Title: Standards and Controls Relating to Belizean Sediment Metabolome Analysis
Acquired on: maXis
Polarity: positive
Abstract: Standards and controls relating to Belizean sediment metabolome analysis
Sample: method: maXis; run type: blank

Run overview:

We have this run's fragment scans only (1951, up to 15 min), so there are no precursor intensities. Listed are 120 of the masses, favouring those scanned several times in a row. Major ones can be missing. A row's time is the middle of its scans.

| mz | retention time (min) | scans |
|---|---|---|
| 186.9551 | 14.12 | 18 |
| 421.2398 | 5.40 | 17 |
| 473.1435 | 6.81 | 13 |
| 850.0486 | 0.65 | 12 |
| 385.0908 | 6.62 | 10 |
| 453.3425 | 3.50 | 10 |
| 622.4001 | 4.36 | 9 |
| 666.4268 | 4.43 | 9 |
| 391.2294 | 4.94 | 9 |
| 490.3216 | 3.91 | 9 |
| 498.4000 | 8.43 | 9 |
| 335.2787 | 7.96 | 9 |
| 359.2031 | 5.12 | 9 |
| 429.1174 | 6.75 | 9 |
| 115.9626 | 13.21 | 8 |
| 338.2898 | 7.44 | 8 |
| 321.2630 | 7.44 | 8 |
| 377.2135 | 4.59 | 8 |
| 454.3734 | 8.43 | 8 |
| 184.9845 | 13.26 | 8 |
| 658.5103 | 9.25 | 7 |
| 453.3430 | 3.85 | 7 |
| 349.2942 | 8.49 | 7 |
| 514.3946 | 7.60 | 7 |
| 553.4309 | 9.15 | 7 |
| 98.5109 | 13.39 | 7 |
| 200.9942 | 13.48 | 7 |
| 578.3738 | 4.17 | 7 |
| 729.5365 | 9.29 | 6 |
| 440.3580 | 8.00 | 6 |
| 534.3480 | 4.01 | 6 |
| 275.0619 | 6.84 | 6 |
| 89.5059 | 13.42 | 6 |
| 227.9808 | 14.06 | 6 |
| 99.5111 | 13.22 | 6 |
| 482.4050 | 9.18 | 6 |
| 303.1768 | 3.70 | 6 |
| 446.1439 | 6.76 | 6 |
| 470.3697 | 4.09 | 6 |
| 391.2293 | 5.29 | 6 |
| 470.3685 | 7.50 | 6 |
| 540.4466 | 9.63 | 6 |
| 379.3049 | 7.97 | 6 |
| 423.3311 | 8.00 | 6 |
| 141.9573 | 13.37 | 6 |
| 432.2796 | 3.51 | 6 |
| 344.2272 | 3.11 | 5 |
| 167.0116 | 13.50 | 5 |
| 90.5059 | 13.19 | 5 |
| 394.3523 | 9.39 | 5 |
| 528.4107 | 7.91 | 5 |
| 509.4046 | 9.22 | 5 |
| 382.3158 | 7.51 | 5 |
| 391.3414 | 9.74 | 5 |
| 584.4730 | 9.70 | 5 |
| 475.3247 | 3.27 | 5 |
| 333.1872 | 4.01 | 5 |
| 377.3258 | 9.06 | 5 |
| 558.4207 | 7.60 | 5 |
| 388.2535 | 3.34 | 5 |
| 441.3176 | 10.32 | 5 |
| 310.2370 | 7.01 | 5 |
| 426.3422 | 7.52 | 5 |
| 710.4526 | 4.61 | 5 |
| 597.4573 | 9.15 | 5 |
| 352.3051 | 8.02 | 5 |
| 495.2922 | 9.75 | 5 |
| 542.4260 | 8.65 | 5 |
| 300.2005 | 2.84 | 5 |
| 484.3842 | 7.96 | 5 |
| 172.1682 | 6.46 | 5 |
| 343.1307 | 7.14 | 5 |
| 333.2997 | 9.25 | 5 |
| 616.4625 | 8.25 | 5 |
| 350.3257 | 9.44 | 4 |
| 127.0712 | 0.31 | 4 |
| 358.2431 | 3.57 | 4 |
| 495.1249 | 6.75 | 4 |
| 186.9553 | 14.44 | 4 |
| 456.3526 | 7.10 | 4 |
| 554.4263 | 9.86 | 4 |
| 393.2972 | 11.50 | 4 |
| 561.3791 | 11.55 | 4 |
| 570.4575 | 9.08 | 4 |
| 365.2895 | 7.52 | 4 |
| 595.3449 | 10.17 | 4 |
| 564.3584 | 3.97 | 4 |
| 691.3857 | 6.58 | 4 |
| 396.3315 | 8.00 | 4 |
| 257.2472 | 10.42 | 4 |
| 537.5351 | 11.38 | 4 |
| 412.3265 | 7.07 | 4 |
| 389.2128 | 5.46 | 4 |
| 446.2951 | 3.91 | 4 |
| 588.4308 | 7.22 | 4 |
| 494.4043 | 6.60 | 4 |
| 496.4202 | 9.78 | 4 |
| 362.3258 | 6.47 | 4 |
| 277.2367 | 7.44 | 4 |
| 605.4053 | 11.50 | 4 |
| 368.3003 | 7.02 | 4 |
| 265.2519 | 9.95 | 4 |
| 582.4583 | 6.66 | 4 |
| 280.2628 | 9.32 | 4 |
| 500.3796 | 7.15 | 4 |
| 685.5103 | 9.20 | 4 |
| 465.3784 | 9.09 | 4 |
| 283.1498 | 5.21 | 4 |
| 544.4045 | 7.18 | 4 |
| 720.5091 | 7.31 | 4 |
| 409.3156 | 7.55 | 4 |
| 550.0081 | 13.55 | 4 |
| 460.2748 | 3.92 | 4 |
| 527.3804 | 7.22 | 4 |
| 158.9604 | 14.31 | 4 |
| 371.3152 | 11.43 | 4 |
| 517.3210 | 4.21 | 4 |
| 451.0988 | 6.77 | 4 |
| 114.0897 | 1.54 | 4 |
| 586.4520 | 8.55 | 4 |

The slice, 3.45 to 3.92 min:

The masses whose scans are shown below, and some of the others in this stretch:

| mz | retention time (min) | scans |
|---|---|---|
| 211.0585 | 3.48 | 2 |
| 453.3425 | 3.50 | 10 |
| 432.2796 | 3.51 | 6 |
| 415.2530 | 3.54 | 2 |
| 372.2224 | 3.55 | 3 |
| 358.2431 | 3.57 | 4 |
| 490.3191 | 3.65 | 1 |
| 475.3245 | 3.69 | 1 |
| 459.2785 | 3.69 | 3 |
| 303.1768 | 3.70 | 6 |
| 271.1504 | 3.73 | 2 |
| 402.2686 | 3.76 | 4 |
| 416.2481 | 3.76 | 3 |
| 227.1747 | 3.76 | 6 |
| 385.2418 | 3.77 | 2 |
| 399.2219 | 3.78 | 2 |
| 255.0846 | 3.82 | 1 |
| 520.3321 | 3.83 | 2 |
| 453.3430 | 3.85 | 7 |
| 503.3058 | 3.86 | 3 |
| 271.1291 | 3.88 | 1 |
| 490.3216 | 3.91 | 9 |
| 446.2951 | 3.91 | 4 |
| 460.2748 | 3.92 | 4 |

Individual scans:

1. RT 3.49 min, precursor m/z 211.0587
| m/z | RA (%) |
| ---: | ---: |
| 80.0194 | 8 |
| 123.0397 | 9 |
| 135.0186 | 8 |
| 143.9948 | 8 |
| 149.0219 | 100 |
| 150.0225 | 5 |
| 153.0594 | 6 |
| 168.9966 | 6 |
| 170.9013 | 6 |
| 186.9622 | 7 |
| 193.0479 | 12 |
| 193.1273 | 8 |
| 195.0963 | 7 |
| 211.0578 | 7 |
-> Ion formula probably C10H11O5+. This spectrum alone may not be enough to confirm it.
Peak assignments:
211.0578: C10H11O5+ precursor
193.0479: C10H9O4+ (loss of H2O)
149.0219: C8H5O3+ (loss of C2H6O2)
Chance of each structure for C10H10O5 [M+H]+:
12% O=C(O)c1ccccc1C(=O)OCCO
7% 4-[(2-hydroxyethoxy)carbonyl]benzoic acid, O=C(O)c1ccc(C(=O)OCCO)cc1
81% none of these

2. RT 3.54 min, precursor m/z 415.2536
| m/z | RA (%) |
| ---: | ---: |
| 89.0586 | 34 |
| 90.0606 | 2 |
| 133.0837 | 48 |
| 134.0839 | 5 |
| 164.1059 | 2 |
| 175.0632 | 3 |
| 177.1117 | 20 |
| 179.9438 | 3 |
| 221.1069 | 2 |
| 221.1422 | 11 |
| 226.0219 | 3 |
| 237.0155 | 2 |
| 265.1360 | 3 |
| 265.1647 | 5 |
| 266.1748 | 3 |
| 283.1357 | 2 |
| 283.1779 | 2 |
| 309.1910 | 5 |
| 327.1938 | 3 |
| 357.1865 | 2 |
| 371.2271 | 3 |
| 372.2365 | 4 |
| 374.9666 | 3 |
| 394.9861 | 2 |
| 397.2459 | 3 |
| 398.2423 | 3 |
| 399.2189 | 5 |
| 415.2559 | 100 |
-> Ranked ion formulas (unconfirmed): C19H35N4O6+, score 0.16. Fragments with one fitting formula: 89.0586 C4H9O2+. Possible markers: 89.0586 (polyethylene glycol unit).

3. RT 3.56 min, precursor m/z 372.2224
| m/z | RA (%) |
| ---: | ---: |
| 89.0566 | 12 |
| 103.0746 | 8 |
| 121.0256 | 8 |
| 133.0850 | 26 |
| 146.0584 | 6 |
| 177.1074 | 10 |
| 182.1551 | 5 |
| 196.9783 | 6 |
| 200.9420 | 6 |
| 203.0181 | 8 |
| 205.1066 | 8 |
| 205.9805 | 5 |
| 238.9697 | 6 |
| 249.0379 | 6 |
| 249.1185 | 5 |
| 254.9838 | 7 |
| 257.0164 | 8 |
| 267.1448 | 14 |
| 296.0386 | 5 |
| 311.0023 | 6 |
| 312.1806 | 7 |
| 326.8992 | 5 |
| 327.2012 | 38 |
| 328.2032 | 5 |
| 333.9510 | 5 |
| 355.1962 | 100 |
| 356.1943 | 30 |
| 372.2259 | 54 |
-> Fragments with one fitting formula: 133.0850 C6H13O3+, 103.0746 C5H11O2+. Possible markers: 133.0850 (polyethylene glycol unit).

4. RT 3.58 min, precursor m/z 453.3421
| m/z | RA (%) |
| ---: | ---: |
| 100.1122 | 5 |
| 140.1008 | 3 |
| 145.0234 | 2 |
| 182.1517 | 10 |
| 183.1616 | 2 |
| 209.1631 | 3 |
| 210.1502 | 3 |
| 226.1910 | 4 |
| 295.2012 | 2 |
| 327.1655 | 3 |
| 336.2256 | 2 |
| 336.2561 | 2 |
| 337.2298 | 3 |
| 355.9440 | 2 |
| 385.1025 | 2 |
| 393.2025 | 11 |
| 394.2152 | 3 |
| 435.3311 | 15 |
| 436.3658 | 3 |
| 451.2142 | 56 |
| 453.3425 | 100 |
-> Ion formula probably C24H45N4O4+. This scan alone may not settle the call.

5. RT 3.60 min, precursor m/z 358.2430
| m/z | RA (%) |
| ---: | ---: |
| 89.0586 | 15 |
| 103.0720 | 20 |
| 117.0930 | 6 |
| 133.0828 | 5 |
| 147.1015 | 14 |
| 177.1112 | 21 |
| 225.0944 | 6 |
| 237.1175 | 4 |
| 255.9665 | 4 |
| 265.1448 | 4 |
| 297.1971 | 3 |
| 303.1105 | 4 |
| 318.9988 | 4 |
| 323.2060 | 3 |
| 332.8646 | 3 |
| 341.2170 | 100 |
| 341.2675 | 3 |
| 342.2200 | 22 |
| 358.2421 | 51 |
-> Ion formula probably C15H36NO8+. This ion alone may not settle the call.

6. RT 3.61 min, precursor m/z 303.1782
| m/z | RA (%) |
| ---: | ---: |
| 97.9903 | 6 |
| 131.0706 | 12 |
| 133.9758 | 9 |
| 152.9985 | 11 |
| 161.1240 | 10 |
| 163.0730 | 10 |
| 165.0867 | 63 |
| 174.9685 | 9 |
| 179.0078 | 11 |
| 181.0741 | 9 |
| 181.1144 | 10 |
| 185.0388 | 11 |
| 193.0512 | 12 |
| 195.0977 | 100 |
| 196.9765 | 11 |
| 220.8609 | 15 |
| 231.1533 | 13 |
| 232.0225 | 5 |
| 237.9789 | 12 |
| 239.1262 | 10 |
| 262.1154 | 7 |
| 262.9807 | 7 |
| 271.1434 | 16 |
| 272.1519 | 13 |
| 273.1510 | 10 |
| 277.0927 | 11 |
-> Ion formula probably C11H23N6O4+. This scan alone may not settle the call.

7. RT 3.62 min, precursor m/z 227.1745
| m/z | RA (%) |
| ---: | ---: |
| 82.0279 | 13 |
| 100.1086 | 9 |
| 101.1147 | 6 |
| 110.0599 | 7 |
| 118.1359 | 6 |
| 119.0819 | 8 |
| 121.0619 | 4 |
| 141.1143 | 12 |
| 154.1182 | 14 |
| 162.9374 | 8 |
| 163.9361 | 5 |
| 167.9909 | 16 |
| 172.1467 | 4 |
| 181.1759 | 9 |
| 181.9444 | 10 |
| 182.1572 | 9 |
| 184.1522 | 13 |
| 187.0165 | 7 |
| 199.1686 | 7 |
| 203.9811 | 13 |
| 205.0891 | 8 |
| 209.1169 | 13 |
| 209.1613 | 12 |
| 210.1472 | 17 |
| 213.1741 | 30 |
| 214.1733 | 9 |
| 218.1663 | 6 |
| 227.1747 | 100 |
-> Ion formula probably C12H23N2O2+.

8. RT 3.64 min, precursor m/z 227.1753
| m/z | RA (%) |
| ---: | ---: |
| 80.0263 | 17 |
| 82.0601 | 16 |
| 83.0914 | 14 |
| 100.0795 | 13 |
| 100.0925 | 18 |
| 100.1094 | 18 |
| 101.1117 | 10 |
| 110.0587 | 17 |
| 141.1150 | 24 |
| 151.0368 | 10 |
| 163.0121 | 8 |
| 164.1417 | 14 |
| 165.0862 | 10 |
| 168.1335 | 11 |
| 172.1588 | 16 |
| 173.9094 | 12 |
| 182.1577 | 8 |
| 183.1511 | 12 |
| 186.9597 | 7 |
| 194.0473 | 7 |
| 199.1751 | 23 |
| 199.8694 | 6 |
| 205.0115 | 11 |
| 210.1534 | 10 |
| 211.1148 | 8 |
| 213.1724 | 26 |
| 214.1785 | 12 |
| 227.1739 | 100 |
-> Ion formula C12H23N2O2+; adduct and structure open. This scan alone may not settle the call.

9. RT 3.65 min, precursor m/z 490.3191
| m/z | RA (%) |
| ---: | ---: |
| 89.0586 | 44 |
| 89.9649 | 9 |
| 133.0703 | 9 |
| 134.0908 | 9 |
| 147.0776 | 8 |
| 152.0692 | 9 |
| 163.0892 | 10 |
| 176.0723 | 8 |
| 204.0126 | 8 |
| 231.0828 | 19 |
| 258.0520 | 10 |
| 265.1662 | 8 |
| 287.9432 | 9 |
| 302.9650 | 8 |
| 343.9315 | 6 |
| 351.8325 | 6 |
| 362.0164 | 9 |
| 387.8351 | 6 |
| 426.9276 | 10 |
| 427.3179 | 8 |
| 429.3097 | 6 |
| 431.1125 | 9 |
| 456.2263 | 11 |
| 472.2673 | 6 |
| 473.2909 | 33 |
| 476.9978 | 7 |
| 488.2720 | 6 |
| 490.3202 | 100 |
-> Ion formula probably C21H48NO11+. This scan alone may not settle the call.

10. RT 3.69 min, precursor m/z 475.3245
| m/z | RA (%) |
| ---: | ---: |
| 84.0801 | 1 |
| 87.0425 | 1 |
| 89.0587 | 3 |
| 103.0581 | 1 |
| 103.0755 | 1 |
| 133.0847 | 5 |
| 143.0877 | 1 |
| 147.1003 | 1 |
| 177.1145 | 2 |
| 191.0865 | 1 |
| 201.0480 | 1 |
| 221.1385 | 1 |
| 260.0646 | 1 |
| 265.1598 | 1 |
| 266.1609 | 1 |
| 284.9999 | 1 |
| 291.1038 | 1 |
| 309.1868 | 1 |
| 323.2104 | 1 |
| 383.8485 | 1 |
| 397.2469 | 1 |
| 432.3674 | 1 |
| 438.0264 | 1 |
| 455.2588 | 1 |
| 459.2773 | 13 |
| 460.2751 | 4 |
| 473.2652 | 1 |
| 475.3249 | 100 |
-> Ion formula probably C24H44N4NaO4+. This ion alone may not settle the call.

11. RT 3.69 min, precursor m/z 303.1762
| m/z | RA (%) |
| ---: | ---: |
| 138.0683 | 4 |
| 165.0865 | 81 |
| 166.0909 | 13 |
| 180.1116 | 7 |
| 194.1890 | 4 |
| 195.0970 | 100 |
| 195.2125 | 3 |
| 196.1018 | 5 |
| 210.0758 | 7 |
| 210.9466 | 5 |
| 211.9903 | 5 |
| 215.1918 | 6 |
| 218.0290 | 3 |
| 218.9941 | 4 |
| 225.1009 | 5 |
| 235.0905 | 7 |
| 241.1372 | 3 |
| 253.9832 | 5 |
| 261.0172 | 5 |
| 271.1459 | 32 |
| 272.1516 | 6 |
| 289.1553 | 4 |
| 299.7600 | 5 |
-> Ion formula probably C11H23N6O4+. This scan alone may not settle the call.

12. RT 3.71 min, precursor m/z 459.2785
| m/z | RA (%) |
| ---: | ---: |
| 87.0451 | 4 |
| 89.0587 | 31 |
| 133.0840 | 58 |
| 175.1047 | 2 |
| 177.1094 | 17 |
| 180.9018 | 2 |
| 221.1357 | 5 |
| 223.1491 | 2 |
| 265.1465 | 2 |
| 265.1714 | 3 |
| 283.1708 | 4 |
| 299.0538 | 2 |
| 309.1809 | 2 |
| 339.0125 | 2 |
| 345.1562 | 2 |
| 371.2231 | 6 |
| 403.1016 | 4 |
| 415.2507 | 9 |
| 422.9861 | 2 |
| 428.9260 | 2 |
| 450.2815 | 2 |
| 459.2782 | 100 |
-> Ion formula C20H43O11+; adduct and structure open. This scan alone may not settle the call.

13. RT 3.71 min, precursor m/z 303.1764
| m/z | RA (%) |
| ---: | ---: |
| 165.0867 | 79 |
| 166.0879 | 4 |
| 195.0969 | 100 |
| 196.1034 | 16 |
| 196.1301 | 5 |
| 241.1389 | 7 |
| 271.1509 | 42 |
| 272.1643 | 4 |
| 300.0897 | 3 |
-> Ion formula probably C11H23N6O4+. This scan alone may not settle the call.

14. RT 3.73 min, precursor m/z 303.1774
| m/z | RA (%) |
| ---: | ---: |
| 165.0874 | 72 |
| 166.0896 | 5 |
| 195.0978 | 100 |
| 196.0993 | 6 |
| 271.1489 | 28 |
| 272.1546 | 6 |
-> Ion formula C11H23N6O4+; adduct and structure open.
Peak assignments:
271.1489: C10H19N6O3+ (loss of CH4O)
165.0874: C6H9N6+

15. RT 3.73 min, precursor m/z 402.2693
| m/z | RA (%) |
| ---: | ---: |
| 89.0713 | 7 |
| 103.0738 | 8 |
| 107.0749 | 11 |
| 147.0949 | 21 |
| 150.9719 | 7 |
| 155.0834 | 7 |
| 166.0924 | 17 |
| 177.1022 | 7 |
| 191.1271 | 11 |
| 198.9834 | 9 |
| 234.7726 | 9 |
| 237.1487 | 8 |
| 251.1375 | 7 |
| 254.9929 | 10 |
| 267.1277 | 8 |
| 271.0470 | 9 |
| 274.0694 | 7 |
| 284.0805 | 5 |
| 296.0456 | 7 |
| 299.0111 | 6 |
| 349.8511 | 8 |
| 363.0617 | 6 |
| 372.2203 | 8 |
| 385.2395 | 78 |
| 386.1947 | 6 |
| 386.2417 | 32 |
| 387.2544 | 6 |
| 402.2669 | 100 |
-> Ion formula C17H40NO9+; adduct and structure open. This scan alone may not settle the call.

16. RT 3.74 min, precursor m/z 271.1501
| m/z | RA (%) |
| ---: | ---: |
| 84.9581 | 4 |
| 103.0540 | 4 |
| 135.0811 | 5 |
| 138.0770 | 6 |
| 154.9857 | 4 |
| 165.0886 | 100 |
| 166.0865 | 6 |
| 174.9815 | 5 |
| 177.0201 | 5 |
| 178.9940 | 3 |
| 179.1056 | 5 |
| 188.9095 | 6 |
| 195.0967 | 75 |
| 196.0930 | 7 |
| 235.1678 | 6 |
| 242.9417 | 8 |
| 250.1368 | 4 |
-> Ion formula probably C10H19N6O3+. This ion alone may not settle the call.
Peak assignments:
195.0967: C7H11N6O+ (loss of C3H8O2)
165.0886: C8H11N3O+•
138.0770: C5H8N5+ (loss of C5H11NO3)

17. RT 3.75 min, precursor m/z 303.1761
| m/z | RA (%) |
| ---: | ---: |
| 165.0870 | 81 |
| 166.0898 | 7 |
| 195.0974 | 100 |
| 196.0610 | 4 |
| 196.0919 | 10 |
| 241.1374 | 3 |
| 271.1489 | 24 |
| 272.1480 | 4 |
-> Ion formula probably C11H23N6O4+. This scan alone may not settle the call.

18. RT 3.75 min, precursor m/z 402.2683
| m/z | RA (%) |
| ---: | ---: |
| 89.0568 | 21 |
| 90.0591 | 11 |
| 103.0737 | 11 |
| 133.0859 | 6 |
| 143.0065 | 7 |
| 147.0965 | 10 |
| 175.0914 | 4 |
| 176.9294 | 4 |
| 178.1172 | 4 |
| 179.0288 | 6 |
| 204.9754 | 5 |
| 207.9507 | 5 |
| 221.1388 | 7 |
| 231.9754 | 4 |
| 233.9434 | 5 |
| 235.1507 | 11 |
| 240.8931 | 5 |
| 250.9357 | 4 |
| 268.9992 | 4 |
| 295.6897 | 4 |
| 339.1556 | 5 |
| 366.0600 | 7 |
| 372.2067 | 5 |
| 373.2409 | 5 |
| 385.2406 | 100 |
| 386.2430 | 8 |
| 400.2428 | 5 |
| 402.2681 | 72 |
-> Ion formula probably C17H40NO9+.
Peak assignments:
402.2681: C17H40NO9+ precursor
385.2406: C17H37O9+ (loss of NH3)
133.0859: C6H13O3+
103.0737: C5H11O2+
Chance of each structure for C17H36O9 [M+NH4]+:
38% COCCOCCOCCOCCOCCOCCOCCOCCO
62% none of these

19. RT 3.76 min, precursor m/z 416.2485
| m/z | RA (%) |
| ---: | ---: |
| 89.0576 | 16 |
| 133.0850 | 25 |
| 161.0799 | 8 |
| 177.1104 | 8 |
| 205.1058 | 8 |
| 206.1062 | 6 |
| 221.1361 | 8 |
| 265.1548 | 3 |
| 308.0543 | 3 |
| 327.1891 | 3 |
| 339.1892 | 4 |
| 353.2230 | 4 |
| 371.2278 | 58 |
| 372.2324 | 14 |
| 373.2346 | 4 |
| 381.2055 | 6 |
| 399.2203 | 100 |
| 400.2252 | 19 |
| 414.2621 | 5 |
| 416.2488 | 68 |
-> Neutral losses: NH3 to 399.2203. Fragments with one fitting formula: 161.0799 C7H13O4+, 133.0850 C6H13O3+. Possible markers: 133.0850 (polyethylene glycol unit).

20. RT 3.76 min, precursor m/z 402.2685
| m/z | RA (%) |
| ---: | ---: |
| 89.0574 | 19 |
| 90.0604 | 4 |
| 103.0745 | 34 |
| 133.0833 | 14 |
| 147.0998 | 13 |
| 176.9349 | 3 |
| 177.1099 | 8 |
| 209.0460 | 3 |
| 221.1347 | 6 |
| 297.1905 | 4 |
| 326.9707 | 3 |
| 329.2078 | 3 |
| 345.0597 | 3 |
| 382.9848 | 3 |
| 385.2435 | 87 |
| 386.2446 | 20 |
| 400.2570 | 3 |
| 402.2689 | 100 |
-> Ion formula probably C17H40NO9+. This ion alone may not settle the call.

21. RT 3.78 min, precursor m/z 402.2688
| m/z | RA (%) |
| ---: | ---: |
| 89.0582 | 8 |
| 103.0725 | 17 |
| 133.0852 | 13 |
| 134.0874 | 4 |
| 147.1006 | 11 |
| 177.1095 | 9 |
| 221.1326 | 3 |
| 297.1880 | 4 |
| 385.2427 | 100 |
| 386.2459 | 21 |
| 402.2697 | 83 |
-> Fragments with one fitting formula: 147.1006 C7H15O3+, 133.0852 C6H13O3+.

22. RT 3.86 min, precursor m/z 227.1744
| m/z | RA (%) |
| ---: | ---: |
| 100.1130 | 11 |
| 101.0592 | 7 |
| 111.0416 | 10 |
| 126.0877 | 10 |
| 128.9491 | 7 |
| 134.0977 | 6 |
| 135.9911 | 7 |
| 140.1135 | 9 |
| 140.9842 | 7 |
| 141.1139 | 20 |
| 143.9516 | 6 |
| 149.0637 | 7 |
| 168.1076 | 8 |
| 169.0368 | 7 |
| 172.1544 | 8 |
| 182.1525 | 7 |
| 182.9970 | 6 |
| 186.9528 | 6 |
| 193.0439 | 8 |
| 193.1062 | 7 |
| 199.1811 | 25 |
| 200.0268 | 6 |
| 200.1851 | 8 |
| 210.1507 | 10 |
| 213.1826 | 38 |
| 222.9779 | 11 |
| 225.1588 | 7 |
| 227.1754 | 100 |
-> Neutral losses: CH3NO to 182.1525. Fragments with one fitting formula: 172.1544 C7H18N5+, 101.0592 C5H9O2+.

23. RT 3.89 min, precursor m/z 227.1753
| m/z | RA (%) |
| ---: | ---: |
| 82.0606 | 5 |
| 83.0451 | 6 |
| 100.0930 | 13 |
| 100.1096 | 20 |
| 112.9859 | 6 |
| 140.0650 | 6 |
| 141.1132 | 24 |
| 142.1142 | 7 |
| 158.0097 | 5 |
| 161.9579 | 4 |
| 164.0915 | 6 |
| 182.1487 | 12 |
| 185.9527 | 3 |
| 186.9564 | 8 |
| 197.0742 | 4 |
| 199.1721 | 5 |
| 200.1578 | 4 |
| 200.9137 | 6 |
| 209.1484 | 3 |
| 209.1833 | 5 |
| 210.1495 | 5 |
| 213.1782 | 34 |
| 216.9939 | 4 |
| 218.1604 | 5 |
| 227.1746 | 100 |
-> Ion formula C12H23N2O2+; adduct and structure open. This scan alone may not settle the call.

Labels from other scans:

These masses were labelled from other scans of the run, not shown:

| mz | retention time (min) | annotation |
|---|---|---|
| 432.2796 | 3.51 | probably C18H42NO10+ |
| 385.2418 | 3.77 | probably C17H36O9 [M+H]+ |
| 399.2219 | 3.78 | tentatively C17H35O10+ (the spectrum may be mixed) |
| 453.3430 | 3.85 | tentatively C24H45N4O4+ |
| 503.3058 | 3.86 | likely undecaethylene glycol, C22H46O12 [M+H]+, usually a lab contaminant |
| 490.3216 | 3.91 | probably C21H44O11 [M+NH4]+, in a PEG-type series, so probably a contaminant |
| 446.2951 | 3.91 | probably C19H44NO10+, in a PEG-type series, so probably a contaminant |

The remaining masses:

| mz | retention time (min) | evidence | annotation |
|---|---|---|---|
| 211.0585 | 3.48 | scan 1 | tentatively C10H11O5+ |
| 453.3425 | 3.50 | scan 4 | tentatively C24H45N4O4+ |
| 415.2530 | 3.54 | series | probably an ethoxylated polymer, one of a series with steps of C2H4O |
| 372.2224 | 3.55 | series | probably an ethoxylated polymer, one of a series with steps of C2H4O |
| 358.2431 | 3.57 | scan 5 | tentatively C15H36NO8+, in a PEG-type series, so probably a contaminant |
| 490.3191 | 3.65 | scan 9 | tentatively C21H48NO11+ |
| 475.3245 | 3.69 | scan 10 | tentatively C24H44N4NaO4+ |
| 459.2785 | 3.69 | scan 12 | probably C20H43O11+, in a PEG-type series, so probably a contaminant |
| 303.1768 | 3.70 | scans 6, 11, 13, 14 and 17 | tentatively C11H23N6O4+ |
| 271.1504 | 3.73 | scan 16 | tentatively C10H19N6O3+ |
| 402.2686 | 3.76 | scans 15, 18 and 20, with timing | probably [M+NH4]+ of the molecule that gives 385.2418 (C17H36O9) |
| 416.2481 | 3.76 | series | probably an ethoxylated polymer, one of a series with steps of C2H4O |
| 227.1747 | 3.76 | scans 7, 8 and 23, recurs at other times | tentatively C12H23N2O2+ (perhaps background, or a peak's tail) |
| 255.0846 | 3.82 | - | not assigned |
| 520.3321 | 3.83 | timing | probably [M+NH4]+ of the molecule that gives 503.3058 (likely undecaethylene glycol), usually a lab contaminant |
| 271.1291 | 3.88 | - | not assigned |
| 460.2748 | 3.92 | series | probably an ethoxylated polymer, one of a series with steps of C2H4O |

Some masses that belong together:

- At 3.77 min, 2 masses probably come from one molecule, C17H36O9: 385.2418 [M+H]+ and 402.2686 [M+NH4]+.
- At 3.86 min, 2 masses probably come from one molecule, likely undecaethylene glycol (C22H46O12), usually a lab contaminant: 503.3058 [M+H]+ and 520.3321 [M+NH4]+.